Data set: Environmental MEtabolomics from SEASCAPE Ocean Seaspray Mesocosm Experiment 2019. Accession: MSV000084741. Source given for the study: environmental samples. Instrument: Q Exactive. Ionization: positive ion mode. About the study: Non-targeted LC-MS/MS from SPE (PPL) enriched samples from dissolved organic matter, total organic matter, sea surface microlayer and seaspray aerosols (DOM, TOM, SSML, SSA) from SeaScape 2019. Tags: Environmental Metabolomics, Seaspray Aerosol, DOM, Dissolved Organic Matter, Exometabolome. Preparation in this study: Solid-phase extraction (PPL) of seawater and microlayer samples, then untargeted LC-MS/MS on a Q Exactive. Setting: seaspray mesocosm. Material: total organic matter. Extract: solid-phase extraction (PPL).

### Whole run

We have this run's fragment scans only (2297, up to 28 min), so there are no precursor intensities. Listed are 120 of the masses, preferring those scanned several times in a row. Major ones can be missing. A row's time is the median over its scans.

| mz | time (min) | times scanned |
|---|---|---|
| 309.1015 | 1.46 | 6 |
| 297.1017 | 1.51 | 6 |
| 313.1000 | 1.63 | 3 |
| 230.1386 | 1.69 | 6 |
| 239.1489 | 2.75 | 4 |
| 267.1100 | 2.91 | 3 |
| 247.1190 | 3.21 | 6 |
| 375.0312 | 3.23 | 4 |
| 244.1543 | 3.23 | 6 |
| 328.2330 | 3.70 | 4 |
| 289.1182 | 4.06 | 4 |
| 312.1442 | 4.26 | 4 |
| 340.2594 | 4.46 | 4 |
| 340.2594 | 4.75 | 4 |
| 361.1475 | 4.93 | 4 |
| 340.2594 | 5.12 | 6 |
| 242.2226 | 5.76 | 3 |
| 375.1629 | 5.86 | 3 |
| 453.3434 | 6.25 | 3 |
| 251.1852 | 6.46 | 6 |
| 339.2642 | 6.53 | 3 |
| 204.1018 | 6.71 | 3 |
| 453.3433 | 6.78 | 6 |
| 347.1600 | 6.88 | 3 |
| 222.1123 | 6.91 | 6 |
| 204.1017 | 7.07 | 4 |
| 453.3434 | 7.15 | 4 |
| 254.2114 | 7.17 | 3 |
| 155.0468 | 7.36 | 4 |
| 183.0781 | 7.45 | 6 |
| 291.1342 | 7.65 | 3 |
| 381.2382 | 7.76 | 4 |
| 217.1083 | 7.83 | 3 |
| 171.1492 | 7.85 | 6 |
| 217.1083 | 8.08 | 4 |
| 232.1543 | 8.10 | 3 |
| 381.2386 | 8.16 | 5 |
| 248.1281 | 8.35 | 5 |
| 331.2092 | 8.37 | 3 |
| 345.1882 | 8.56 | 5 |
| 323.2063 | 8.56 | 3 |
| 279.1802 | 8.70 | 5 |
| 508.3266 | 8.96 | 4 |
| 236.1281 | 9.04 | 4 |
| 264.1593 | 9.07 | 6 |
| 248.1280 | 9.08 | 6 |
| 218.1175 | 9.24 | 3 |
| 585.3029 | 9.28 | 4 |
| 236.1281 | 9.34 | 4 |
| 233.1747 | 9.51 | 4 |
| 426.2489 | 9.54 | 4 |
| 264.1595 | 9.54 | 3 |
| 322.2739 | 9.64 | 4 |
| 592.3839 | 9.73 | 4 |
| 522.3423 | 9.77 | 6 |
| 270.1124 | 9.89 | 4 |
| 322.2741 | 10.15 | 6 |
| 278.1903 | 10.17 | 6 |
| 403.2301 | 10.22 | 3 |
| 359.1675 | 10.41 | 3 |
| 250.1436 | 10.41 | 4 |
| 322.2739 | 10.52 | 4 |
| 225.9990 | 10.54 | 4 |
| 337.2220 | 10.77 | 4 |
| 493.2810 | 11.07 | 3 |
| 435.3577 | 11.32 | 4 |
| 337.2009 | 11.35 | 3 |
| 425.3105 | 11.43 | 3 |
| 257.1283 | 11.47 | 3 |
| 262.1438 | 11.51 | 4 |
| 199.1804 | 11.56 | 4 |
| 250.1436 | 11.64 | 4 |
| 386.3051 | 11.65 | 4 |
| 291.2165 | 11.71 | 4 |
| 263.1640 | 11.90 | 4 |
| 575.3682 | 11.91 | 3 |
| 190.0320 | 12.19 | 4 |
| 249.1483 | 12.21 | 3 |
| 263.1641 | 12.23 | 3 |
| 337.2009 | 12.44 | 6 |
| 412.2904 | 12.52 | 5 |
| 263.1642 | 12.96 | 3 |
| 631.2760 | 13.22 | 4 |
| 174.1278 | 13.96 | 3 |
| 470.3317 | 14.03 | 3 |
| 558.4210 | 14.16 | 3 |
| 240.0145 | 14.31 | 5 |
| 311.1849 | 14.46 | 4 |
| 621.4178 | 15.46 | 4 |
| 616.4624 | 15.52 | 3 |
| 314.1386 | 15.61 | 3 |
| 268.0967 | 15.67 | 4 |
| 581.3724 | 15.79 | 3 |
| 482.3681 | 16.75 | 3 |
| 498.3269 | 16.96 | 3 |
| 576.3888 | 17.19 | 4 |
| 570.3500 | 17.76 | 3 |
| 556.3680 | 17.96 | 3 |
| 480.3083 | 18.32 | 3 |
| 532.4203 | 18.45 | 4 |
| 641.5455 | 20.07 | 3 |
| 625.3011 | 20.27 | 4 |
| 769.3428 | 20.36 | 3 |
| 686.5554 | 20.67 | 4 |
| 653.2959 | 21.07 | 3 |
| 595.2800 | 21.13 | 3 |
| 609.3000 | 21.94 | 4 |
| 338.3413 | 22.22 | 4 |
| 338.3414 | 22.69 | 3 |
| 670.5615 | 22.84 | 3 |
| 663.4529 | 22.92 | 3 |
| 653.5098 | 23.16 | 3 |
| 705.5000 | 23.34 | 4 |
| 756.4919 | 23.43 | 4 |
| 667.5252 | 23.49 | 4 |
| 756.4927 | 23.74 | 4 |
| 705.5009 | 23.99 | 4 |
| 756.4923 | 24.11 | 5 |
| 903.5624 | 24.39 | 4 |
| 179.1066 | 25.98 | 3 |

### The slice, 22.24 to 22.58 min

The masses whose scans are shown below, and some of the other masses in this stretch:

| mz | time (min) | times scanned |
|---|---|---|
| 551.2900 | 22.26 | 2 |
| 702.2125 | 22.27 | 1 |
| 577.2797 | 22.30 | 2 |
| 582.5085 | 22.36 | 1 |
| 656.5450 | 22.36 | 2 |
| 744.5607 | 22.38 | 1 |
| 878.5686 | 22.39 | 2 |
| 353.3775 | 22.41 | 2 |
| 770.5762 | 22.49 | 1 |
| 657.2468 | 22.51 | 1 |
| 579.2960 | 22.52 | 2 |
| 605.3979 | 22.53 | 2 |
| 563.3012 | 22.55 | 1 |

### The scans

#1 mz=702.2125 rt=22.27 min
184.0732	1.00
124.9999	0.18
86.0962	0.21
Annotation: Likely siloxane background ion. A better scan would help confirm this. Confidence 0.93.

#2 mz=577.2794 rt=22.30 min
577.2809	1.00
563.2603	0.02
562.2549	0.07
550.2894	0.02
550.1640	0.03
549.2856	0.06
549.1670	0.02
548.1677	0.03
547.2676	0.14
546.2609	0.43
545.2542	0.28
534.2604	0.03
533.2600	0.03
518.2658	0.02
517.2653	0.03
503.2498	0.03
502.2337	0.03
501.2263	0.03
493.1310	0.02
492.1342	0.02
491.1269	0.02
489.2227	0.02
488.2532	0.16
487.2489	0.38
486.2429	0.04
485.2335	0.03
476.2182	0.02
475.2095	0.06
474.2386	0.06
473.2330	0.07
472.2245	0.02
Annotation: Mass differences fit CO to 549.2856, CH2O to 547.2676, CH4O to 545.2542. Formula: undetermined. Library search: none.

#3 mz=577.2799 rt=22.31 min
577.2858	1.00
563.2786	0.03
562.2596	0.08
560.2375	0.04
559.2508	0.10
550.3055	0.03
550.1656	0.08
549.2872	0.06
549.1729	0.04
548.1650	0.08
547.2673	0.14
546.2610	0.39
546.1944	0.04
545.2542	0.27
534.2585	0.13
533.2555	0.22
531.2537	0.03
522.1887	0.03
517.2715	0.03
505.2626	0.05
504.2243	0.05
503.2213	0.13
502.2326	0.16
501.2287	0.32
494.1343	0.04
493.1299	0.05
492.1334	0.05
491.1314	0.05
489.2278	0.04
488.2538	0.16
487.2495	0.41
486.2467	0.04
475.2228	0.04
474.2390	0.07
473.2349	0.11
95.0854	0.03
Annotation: Mass differences fit CH4O to 545.2542. Small ions: 95.0854 C7H11+. Formula: undetermined. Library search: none.

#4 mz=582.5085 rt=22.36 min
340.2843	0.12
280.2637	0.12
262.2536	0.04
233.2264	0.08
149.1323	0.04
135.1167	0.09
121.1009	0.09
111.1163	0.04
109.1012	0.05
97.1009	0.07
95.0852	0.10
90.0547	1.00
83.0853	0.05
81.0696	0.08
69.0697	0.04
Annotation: Ion formula C35H68NO5+; adduct and structure open. Confidence 1.00. Class: Carboxylic acids and derivatives.
Fragment ions:
  340.2843 C20H38NO3+
  280.2637 C18H34NO+
  262.2536 C18H32N+
  233.2264 C17H29+
  149.1323 C11H17+
  135.1167 C10H15+
  121.1009 C9H13+
  111.1163 C8H15+
  109.1012 C8H13+
  97.1009 C7H13+
  95.0852 C7H11+
  90.0547 C3H8NO2+
  83.0853 C6H11+
  81.0696 C6H9+
  69.0697 C5H9+

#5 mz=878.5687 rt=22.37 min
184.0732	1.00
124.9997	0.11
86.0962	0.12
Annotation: Likely the lipid PC 44:12 (C52H80NO8P, [M+H]+). Confidence 0.87.
Fragment ions:
  184.0732 C5H15NO4P+
  124.9997 C2H6O4P+
  86.0962 C5H12N+

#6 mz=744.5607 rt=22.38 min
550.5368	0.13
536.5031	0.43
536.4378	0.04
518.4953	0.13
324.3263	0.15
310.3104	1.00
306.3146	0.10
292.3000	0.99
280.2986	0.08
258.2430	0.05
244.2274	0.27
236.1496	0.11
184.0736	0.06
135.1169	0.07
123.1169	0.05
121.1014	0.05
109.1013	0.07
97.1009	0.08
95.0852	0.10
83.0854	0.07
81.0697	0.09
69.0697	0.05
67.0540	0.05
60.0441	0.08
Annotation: Best ion formula, uncertain: C41H78NO10+. Confidence 0.63.
Fragment ions:
  536.5031 C34H66NO3+
  324.3263 C21H42NO+
  310.3104 C20H40NO+
  306.3146 C21H40N+
  292.3000 C20H38N+
  280.2986 C19H38N+
  258.2430 C15H32NO2+
  244.2274 C14H30NO2+
  236.1496 C10H22NO5+
  135.1169 C10H15+
  123.1169 C9H15+
  121.1014 C9H13+
  109.1013 C8H13+
  97.1009 C7H13+
  95.0852 C7H11+
  83.0854 C6H11+
  81.0697 C6H9+
  69.0697 C5H9+
  67.0540 C5H7+
  60.0441 C2H6NO+

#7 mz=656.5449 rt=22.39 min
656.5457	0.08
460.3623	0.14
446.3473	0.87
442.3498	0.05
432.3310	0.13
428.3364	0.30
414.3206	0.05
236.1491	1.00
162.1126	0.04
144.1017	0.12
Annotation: Fragments are those of a DGTS or DGTA betaine lipid. Mass fits DGTS 28:0, C38H73NO7, as [M+H]+.
Fragment ions:
  656.5457 precursor
  460.3623 C25H50NO6+
  446.3473 C24H48NO6+
  432.3310 C23H46NO6+
  428.3364 C24H46NO5+
  414.3206 C23H44NO5+
  236.1491 C10H22NO5+
  162.1126 C7H16NO3+
  144.1017 C7H14NO2+

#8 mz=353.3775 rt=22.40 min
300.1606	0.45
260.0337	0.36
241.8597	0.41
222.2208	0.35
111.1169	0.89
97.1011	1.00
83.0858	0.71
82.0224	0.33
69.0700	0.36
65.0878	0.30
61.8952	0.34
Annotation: Tentatively the lipid FOH 24:1 (C24H48O, [M+H]+). A better scan would help confirm this. Confidence 0.59.
Fragment ions:
  111.1169 C8H15+
  97.1011 C7H13+
  83.0858 C6H11+
  69.0700 C5H9+

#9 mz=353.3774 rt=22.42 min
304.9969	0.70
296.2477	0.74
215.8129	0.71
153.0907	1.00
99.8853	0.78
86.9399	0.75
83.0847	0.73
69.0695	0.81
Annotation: Best ion formula, uncertain: C24H49O+. A better scan would help confirm this.

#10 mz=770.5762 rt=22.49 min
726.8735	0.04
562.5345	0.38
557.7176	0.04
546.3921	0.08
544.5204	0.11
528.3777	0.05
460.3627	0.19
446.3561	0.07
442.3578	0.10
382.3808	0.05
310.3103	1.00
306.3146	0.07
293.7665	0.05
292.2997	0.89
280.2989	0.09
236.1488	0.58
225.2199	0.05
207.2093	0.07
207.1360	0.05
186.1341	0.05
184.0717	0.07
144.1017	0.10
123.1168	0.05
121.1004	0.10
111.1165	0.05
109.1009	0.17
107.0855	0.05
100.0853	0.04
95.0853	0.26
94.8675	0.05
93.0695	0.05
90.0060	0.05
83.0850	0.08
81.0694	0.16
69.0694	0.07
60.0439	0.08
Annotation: Small ions: 144.1017 C7H14NO2+, 111.1165 C8H15+, 109.1009 C8H13+, 95.0853 C7H11+, 93.0695 C7H9+, 83.0850 C6H11+, 81.0694 C6H9+, 69.0694 C5H9+, 60.0439 C2H6NO+. Formula: undetermined. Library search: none.

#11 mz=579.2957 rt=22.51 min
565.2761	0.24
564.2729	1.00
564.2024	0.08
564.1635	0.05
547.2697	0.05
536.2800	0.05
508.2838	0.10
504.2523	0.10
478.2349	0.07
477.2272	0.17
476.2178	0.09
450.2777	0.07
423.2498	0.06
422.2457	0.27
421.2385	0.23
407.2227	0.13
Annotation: Likely formula C35H38N4O4 ([M+H]+, ion C35H39N4O4+). Confidence 0.92. Class: Tetrapyrroles and derivatives.
Chance of each structure for C35H38N4O4 [M+H]+:
  CCC1=C(C)C2=NC1=CC1=C(C)C3=C(O)CC(=C4NC(=C(C)C5=NC(=C2)C(C(C)=O)=C5C)C(C)C4CCC(=O)OC)C3=N1 12%
  CCC(O)=C1C2=NC(=C1C)C=C1NC(=C3CC(=O)C4=C(C)C(=CC5=NC(=C2)C(C)=C5CC)N=C34)C(CCC(=O)OC)C1C 6%
  none of these 82%
Fragment ions:
  564.2729 C34H36N4O4+•
  547.2697 C34H35N4O3+ (loss of CH4O)
  508.2838 C34H38NO3+ (loss of CHN3O)
  504.2523 C34H34NO3+ (loss of CH5N3O)
  477.2272 C30H29N4O2+
  450.2777 C32H36NO+

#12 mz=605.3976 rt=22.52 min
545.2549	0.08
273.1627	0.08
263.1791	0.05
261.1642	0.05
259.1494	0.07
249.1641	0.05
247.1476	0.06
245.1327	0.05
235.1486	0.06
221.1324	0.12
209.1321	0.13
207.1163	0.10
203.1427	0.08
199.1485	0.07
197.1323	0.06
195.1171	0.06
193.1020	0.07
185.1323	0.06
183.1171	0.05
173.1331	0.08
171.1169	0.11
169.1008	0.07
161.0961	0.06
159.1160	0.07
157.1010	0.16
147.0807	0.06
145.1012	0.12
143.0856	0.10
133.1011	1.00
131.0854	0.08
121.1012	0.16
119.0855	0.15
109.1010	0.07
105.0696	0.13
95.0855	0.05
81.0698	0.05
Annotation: Best ion formula, uncertain: C42H53O3+. Confidence 0.77.
Fragment ions:
  273.1627 C21H21+
  263.1791 C20H23+
  261.1642 C20H21+
  249.1641 C19H21+
  247.1476 C19H19+
  245.1327 C19H17+
  235.1486 C18H19+
  221.1324 C17H17+
  209.1321 C16H17+
  207.1163 C16H15+
  203.1427 C14H19O+
  199.1485 C15H19+
  197.1323 C15H17+
  195.1171 C15H15+
  193.1020 C15H13+
  185.1323 C14H17+
  183.1171 C14H15+
  173.1331 C13H17+
  171.1169 C13H15+
  169.1008 C13H13+
  161.0961 C11H13O+
  159.1160 C12H15+
  157.1010 C12H13+
  147.0807 C10H11O+
  145.1012 C11H13+
  143.0856 C11H11+
  133.1011 C10H13+
  131.0854 C10H11+
  121.1012 C9H13+
  119.0855 C9H11+
  109.1010 C8H13+
  105.0696 C8H9+
  95.0855 C7H11+
  81.0698 C6H9+

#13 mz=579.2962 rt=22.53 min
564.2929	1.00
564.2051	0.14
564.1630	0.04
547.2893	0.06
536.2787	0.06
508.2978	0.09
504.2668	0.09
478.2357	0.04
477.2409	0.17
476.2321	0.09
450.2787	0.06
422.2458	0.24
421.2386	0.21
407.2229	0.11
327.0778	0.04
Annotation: Ion formula C35H39N4O4+; adduct and structure open. A better scan would help confirm this. Much of the strong signal is not assigned to this ion.

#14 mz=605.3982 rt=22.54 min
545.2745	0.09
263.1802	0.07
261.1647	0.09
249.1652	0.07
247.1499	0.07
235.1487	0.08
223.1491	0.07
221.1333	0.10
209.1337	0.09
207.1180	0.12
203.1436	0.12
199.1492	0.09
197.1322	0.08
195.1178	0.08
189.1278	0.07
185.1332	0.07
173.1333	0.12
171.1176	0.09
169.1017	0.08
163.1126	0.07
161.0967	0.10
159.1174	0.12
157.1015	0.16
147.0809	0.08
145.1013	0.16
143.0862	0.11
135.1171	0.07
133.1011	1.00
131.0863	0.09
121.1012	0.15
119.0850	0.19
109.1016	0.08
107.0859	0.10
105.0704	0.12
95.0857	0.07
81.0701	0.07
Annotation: Best ion formula, uncertain: C42H53O3+. Confidence 0.77.
Fragment ions:
  235.1487 C18H19+
  221.1333 C17H17+
  203.1436 C14H19O+
  197.1322 C15H17+
  189.1278 C13H17O+
  185.1332 C14H17+
  173.1333 C13H17+
  171.1176 C13H15+
  169.1017 C13H13+
  161.0967 C11H13O+
  159.1174 C12H15+
  157.1015 C12H13+
  147.0809 C10H11O+
  145.1013 C11H13+
  143.0862 C11H11+
  135.1171 C10H15+
  133.1011 C10H13+
  131.0863 C10H11+
  121.1012 C9H13+
  119.0850 C9H11+
  109.1016 C8H13+
  107.0859 C8H11+
  105.0704 C8H9+
  95.0857 C7H11+
  81.0701 C6H9+

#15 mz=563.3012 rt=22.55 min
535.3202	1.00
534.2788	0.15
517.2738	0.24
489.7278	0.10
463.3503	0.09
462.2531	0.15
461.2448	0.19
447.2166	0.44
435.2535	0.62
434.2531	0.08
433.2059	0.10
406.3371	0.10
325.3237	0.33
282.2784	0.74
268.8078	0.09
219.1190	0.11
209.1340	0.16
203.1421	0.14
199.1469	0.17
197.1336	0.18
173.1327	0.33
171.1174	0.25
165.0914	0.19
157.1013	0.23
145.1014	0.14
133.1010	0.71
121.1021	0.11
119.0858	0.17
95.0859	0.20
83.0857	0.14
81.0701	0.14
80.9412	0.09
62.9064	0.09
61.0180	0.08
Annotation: Small ions: 173.1327 C13H17+, 165.0914 C10H13O2+, 157.1013 C12H13+, 145.1014 C11H13+, 133.1010 C10H13+, 119.0858 C9H11+, 95.0859 C7H11+, 83.0857 C6H11+, 81.0701 C6H9+. Formula: undetermined. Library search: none.

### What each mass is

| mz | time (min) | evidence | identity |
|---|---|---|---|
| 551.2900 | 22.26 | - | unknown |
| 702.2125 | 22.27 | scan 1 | probably a siloxane background ion |
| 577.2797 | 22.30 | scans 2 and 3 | unknown |
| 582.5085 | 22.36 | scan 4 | C35H68NO5+ |
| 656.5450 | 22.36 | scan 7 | DGTS 28:0, C38H73NO7 [M+H]+ |
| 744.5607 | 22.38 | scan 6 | tentatively C41H78NO10+ |
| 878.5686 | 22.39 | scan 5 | likely PC 44:12, C52H80NO8P [M+H]+ |
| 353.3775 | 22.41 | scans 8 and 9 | tentatively FOH 24:1, C24H48O [M+H]+ |
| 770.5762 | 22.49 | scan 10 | unknown |
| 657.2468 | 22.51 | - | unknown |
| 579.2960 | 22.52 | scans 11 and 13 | probably C35H38N4O4 [M+H]+ |
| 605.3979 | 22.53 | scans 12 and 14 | tentatively C42H53O3+ |
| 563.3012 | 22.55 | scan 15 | unknown |